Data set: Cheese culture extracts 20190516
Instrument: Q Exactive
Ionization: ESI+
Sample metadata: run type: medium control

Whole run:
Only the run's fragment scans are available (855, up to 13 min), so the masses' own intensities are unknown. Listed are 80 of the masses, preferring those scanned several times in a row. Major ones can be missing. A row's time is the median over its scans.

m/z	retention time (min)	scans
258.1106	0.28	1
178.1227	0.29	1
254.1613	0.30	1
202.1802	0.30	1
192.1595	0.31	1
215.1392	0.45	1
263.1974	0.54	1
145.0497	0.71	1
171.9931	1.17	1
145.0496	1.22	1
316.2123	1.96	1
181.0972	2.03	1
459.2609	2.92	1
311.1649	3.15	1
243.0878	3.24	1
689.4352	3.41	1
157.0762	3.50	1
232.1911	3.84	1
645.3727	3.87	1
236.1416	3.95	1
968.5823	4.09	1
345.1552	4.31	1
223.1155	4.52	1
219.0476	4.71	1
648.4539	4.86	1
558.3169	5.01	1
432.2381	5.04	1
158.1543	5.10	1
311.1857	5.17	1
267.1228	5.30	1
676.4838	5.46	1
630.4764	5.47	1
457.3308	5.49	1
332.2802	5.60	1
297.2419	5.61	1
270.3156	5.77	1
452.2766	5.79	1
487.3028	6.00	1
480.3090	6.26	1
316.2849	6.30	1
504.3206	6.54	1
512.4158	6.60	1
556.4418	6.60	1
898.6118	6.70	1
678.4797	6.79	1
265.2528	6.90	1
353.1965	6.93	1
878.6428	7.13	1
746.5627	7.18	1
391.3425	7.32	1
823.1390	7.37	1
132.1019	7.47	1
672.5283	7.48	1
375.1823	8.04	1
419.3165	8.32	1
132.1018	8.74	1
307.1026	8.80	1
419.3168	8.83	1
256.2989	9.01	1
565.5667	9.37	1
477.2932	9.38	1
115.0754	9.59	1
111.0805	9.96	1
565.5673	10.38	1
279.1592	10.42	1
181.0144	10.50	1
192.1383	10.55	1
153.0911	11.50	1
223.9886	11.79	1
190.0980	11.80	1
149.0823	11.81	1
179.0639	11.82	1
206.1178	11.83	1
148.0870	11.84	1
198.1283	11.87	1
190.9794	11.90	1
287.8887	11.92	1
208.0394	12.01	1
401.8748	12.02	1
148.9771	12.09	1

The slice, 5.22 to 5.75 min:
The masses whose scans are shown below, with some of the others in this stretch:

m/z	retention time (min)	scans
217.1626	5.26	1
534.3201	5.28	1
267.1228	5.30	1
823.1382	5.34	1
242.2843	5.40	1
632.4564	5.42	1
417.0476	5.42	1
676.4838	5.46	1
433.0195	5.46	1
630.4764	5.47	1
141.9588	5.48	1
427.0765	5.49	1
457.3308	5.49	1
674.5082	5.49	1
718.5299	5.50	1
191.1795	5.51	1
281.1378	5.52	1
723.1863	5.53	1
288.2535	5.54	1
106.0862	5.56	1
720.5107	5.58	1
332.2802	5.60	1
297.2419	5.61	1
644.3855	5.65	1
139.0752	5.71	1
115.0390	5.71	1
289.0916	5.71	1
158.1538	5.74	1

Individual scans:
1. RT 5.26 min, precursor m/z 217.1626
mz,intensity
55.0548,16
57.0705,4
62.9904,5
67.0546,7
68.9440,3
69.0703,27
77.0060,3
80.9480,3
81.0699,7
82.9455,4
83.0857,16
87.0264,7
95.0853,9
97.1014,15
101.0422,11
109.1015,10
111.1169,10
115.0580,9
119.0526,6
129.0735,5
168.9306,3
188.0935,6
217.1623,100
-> C12H25OS+; most likely C12H24OS as [M+H]+. No structure assigned. Confidence 0.89.
Ranked candidates for C12H24OS [M+H]+: CCCCCCCCCCCC=S=O (in silico) (0.10); not listed (0.90)
Assigned peaks: m/z 55.0548 C4H7+ loss of C8H18OS; m/z 57.0705 C4H9+ loss of C8H16OS; m/z 62.9904 CH3OS+ loss of C11H22; m/z 67.0546 C5H7+; m/z 69.0703 C5H9+ loss of C7H16OS; m/z 77.0060 C2H5OS+ loss of C10H20; m/z 81.0699 C6H9+; m/z 83.0857 C6H11+ loss of C6H14OS; m/z 87.0264 C4H7S+ loss of C8H18O; m/z 95.0853 C7H11+; m/z 97.1014 C7H13+ loss of C5H12OS; m/z 101.0422 C5H9S+ loss of C7H16O; m/z 109.1015 C8H13+; m/z 111.1169 C8H15+ loss of C4H10OS; m/z 115.0580 C6H11S+ loss of C6H14O; m/z 119.0526 C5H11OS+ loss of C7H14; m/z 129.0735 C7H13S+ loss of C5H12O; m/z 217.1623 C12H25OS+ precursor

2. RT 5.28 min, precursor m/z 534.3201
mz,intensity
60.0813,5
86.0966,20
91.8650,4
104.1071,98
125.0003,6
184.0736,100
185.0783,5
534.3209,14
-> Probably PC 18:2, C26H48NO8P, as [M+H]+. Confidence 0.88.
Assigned peaks: m/z 60.0813 C3H10N+; m/z 86.0966 C5H12N+; m/z 104.1071 C5H14NO+; m/z 125.0003 C2H6O4P+; m/z 184.0736 C5H15NO4P+; m/z 534.3209 C26H49NO8P+ precursor

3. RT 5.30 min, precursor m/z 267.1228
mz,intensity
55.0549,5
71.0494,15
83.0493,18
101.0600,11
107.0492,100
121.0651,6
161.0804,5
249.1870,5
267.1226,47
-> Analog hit: Phomopsolid B | CC=C(C)C(=O)OC1C=CC(=O)OC1C=CC(O)C(C)O | [M+H-H2O]+ | delta -12.0000 | -C. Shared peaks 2, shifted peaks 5. That gives C14H19O5+. The scaffold is a hypothesis.
Assigned peaks: m/z 55.0549 C4H7+; m/z 71.0494 C4H7O+ loss of C10H12O4; m/z 83.0493 C5H7O+ loss of C9H12O4; m/z 101.0600 C5H9O2+ loss of C9H10O3; m/z 107.0492 C7H7O+ loss of C7H12O4; m/z 121.0651 C8H9O+ loss of C6H10O4; m/z 267.1226 C14H19O5+ precursor

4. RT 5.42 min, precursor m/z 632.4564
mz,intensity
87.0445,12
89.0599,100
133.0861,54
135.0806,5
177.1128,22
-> [M+NH4]+ of C30H62O12; best candidate, uncertain: CCCCCCCCOCCOCCOCCOCCOCCOCCOCCOCCOCCOCCOCCO. Confidence 0.61. Likely class: Organooxygen compounds.
Ranked candidates for C30H62O12 [M+NH4]+: CCCCCCCCOCCOCCOCCOCCOCCOCCOCCOCCOCCOCCOCCO (0.61); not listed (0.39)
Assigned peaks: m/z 87.0445 C4H7O2+; m/z 89.0599 C4H9O2+; m/z 133.0861 C6H13O3+; m/z 135.0806 C9H11O+; m/z 177.1128 C8H17O4+

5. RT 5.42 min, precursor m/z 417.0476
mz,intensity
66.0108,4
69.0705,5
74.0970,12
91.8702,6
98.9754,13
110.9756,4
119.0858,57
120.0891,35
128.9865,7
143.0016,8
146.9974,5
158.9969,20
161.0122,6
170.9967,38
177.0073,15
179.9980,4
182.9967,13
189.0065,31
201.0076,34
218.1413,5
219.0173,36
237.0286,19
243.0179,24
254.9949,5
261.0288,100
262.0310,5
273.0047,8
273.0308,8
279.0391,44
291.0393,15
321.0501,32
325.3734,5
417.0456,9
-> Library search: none. No formula scored well. Fragments with one fitting formula: 119.0858 C9H11+, 74.0970 C4H12N+.

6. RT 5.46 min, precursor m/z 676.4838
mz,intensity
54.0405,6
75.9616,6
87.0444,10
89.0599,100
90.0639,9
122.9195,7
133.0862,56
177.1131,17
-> [M+NH4]+ of C32H66O13; best candidate, uncertain: CCCCCCCCOCCOCCOCCOCCOCCOCCOCCOCCOCCOCCOCCOCCO. Confidence 0.69.
Ranked candidates for C32H66O13 [M+NH4]+: CCCCCCCCOCCOCCOCCOCCOCCOCCOCCOCCOCCOCCOCCOCCO (0.69); not listed (0.31)
Assigned peaks: m/z 87.0444 C4H7O2+; m/z 89.0599 C4H9O2+; m/z 133.0862 C6H13O3+; m/z 177.1131 C8H17O4+

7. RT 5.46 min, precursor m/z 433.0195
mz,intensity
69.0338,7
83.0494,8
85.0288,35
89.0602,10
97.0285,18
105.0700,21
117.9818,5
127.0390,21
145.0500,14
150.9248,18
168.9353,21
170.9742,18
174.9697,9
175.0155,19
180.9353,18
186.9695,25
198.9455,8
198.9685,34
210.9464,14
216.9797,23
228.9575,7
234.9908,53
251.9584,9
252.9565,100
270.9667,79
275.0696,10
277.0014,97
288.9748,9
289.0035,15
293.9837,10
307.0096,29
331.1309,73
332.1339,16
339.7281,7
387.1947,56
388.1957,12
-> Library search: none. No formula scored well. Neutral losses: C6H10O5 to 270.9667, C6H12O6 to 252.9565. Fragments with one fitting formula: 145.0500 C6H9O4+, 127.0390 C6H7O3+, 105.0700 C8H9+, 97.0285 C5H5O2+, 89.0602 C4H9O2+, 85.0288 C4H5O2+, 83.0494 C5H7O+, 69.0338 C4H5O+.

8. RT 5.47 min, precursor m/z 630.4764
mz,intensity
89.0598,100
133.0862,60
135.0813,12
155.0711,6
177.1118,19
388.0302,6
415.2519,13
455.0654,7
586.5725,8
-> C31H68NO11+; most likely C31H64O11 as [M+NH4]+. No structure assigned. Confidence 0.94. Likely class: Organooxygen compounds.
Ranked candidates for C31H64O11 [M+NH4]+: CCCCCCCCCCCOCCOCCOCCOCCOCCOCCOCCOCCOCCOCCO (0.13); CCCCCCCCCC(C)OCCOCCOCCOCCOCCOCCOCCOCCOCCOCCO (in silico) (0.03); not listed (0.84)
Assigned peaks: m/z 89.0598 C4H9O2+; m/z 133.0862 C6H13O3+; m/z 135.0813 C9H11O+; m/z 155.0711 C8H11O3+; m/z 177.1118 C8H17O4+

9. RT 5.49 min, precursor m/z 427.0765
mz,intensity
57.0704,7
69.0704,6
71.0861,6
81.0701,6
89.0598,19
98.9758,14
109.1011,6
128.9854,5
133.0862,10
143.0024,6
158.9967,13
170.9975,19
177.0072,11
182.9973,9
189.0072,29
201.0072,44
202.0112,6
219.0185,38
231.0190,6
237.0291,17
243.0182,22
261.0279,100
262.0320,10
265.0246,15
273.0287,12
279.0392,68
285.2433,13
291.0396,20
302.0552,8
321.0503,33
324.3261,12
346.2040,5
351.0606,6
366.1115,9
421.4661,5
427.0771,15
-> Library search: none. No formula scored well. Neutral losses: C6H10O5 to 265.0246. Fragments with one fitting formula: 133.0862 C6H13O3+, 109.1011 C8H13+, 89.0598 C4H9O2+, 81.0701 C6H9+, 71.0861 C5H11+, 69.0704 C5H9+, 57.0704 C4H9+.

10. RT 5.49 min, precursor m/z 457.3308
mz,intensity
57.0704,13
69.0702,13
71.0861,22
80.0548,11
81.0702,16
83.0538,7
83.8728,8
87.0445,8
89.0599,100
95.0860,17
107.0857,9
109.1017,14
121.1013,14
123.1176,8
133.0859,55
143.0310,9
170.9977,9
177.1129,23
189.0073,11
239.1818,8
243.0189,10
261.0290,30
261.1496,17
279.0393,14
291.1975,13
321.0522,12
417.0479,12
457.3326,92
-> Tentative composition C29H45O4+. Confidence 0.61.
Assigned peaks: m/z 57.0704 C4H9+; m/z 69.0702 C5H9+; m/z 71.0861 C5H11+; m/z 81.0702 C6H9+; m/z 87.0445 C4H7O2+; m/z 95.0860 C7H11+; m/z 107.0857 C8H11+; m/z 109.1017 C8H13+; m/z 121.1013 C9H13+; m/z 123.1176 C9H15+; m/z 261.1496 C16H21O3+ loss of C13H24O; m/z 457.3326 C29H45O4+ precursor

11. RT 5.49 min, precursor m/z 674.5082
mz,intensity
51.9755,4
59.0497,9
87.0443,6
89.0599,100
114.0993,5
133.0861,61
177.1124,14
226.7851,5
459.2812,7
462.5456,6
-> C33H72NO12+; most likely C33H68O12 as [M+NH4]+. No structure assigned. Confidence 0.92.
Ranked candidates for C33H68O12 [M+NH4]+: CCCCCCCCCCCOCCOCCOCCOCCOCCOCCOCCOCCOCCOCCOCCO (0.26); CCCCCCCCCC(C)OCCOCCOCCOCCOCCOCCOCCOCCOCCOCCOCCO (in silico) (0.04); not listed (0.70)
Assigned peaks: m/z 59.0497 C3H7O+; m/z 87.0443 C4H7O2+; m/z 89.0599 C4H9O2+; m/z 133.0861 C6H13O3+; m/z 177.1124 C8H17O4+; m/z 459.2812 C20H43O11+

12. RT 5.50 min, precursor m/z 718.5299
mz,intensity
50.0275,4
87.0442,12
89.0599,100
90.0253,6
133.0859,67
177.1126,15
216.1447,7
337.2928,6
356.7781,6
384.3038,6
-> [M+NH4]+ of C35H72O13; a weak lead is CCCCCCCCCCCOCCOCCOCCOCCOCCOCCOCCOCCOCCOCCOCCOCCO or something close to it. Confidence 0.64.
Assigned peaks: m/z 87.0442 C4H7O2+; m/z 89.0599 C4H9O2+; m/z 133.0859 C6H13O3+; m/z 177.1126 C8H17O4+

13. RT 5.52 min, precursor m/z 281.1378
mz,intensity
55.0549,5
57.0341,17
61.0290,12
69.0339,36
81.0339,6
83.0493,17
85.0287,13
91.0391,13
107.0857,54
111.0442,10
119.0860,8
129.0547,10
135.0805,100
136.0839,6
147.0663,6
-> Ion formula C15H21O5+; adduct and structure open. Confidence 1.00.
Ranked candidates for C15H22O6 [M+H-H2O]+: Cc1ccc(C2OC(CO)C(O)C(C(O)CO)O2)cc1C (0.27); Cc1ccc(C2OCC(O)C(C(O)C(O)CO)O2)cc1C (0.09); Cc1ccc(C2OCC(O)C(C(O)C(O)CO)O2)c(C)c1 (0.07); not listed (0.57)
Assigned peaks: m/z 55.0549 C4H7+; m/z 57.0341 C3H5O+; m/z 61.0290 C2H5O2+; m/z 69.0339 C4H5O+; m/z 81.0339 C5H5O+; m/z 83.0493 C5H7O+ loss of C10H14O4; m/z 85.0287 C4H5O2+ loss of C11H16O3; m/z 91.0391 C3H7O3+ loss of C12H14O2; m/z 107.0857 C8H11+ loss of C7H10O5; m/z 111.0442 C6H7O2+ loss of C9H14O3; m/z 119.0860 C9H11+ loss of C6H10O5; m/z 129.0547 C6H9O3+ loss of C9H12O2; m/z 135.0805 C9H11O+ loss of C6H10O4; m/z 147.0663 C6H11O4+ loss of C9H10O

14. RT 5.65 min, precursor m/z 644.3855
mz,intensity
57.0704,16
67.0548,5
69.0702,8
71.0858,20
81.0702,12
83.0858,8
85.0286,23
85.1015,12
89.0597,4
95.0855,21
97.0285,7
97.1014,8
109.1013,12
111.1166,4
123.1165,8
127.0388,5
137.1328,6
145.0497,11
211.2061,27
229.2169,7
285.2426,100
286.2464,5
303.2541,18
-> Tentative composition C29H58NO14+.
Assigned peaks: m/z 57.0704 C4H9+; m/z 67.0548 C5H7+; m/z 69.0702 C5H9+; m/z 71.0858 C5H11+; m/z 81.0702 C6H9+; m/z 83.0858 C6H11+; m/z 85.0286 C4H5O2+; m/z 85.1015 C6H13+; m/z 89.0597 C4H9O2+; m/z 95.0855 C7H11+; m/z 97.0285 C5H5O2+; m/z 97.1014 C7H13+; m/z 109.1013 C8H13+; m/z 111.1166 C8H15+; m/z 123.1165 C9H15+; m/z 127.0388 C6H7O3+; m/z 137.1328 C10H17+; m/z 145.0497 C6H9O4+; m/z 211.2061 C14H27O+; m/z 229.2169 C14H29O2+; m/z 285.2426 C17H33O3+; m/z 303.2541 C17H35O4+

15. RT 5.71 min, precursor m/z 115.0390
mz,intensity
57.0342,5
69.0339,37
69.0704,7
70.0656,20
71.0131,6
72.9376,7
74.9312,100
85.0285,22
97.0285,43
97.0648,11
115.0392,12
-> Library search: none. No formula scored well. Neutral losses: H2O to 97.0285, CH2O to 85.0285, CH2O2 to 69.0339. Fragments with one fitting formula: 97.0285 C5H5O2+, 85.0285 C4H5O2+, 71.0131 C3H3O2+, 69.0339 C4H5O+, 57.0342 C3H5O+.

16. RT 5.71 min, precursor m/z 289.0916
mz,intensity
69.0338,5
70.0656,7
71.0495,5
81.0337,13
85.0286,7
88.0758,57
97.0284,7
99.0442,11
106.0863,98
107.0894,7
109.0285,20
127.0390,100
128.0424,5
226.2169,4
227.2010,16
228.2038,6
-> Ion formula C12H17O8+; adduct and structure open. A better scan would help confirm this. Some main peaks are unassigned, so the spectrum may be mixed.

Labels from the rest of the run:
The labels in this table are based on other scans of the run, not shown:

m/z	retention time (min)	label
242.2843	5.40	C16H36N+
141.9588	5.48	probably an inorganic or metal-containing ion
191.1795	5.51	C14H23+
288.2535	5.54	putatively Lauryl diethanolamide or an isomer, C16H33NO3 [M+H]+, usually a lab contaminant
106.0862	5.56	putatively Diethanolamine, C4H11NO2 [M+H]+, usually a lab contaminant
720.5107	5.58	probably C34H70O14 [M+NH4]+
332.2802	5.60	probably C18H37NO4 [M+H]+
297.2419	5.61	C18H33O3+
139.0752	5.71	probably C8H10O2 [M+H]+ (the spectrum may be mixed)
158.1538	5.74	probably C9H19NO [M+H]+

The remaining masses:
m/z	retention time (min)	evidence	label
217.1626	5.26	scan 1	probably C12H24OS [M+H]+
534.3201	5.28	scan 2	likely PC 18:2, C26H48NO8P [M+H]+
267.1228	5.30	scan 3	C14H19O5+
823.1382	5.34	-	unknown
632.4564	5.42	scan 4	tentatively CCCCCCCCOCCOCCOCCOCCOCCOCCOCCOCCOCCOCCOCCO, C30H62O12 [M+NH4]+, usually a lab contaminant
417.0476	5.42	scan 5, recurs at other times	unknown (perhaps background, or a peak's tail)
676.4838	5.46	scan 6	tentatively CCCCCCCCOCCOCCOCCOCCOCCOCCOCCOCCOCCOCCOCCOCCO, C32H66O13 [M+NH4]+, usually a lab contaminant
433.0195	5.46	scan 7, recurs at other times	unknown (perhaps background, or a peak's tail)
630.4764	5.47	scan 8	probably C31H64O11 [M+NH4]+
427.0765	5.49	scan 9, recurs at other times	unknown (perhaps background, or a peak's tail)
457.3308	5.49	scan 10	tentatively C29H45O4+
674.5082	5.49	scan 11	probably C33H68O12 [M+NH4]+
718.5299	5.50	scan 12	tentatively CCCCCCCCCCCOCCOCCOCCOCCOCCOCCOCCOCCOCCOCCOCCOCCO or an isomer, C35H72O13 [M+NH4]+, usually a lab contaminant
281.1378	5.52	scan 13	C15H21O5+
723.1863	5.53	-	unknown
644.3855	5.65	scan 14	tentatively C29H58NO14+
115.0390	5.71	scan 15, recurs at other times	unknown (perhaps background, or a peak's tail)
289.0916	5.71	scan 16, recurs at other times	probably C12H17O8+ (the spectrum may be mixed) (perhaps background, or a peak's tail)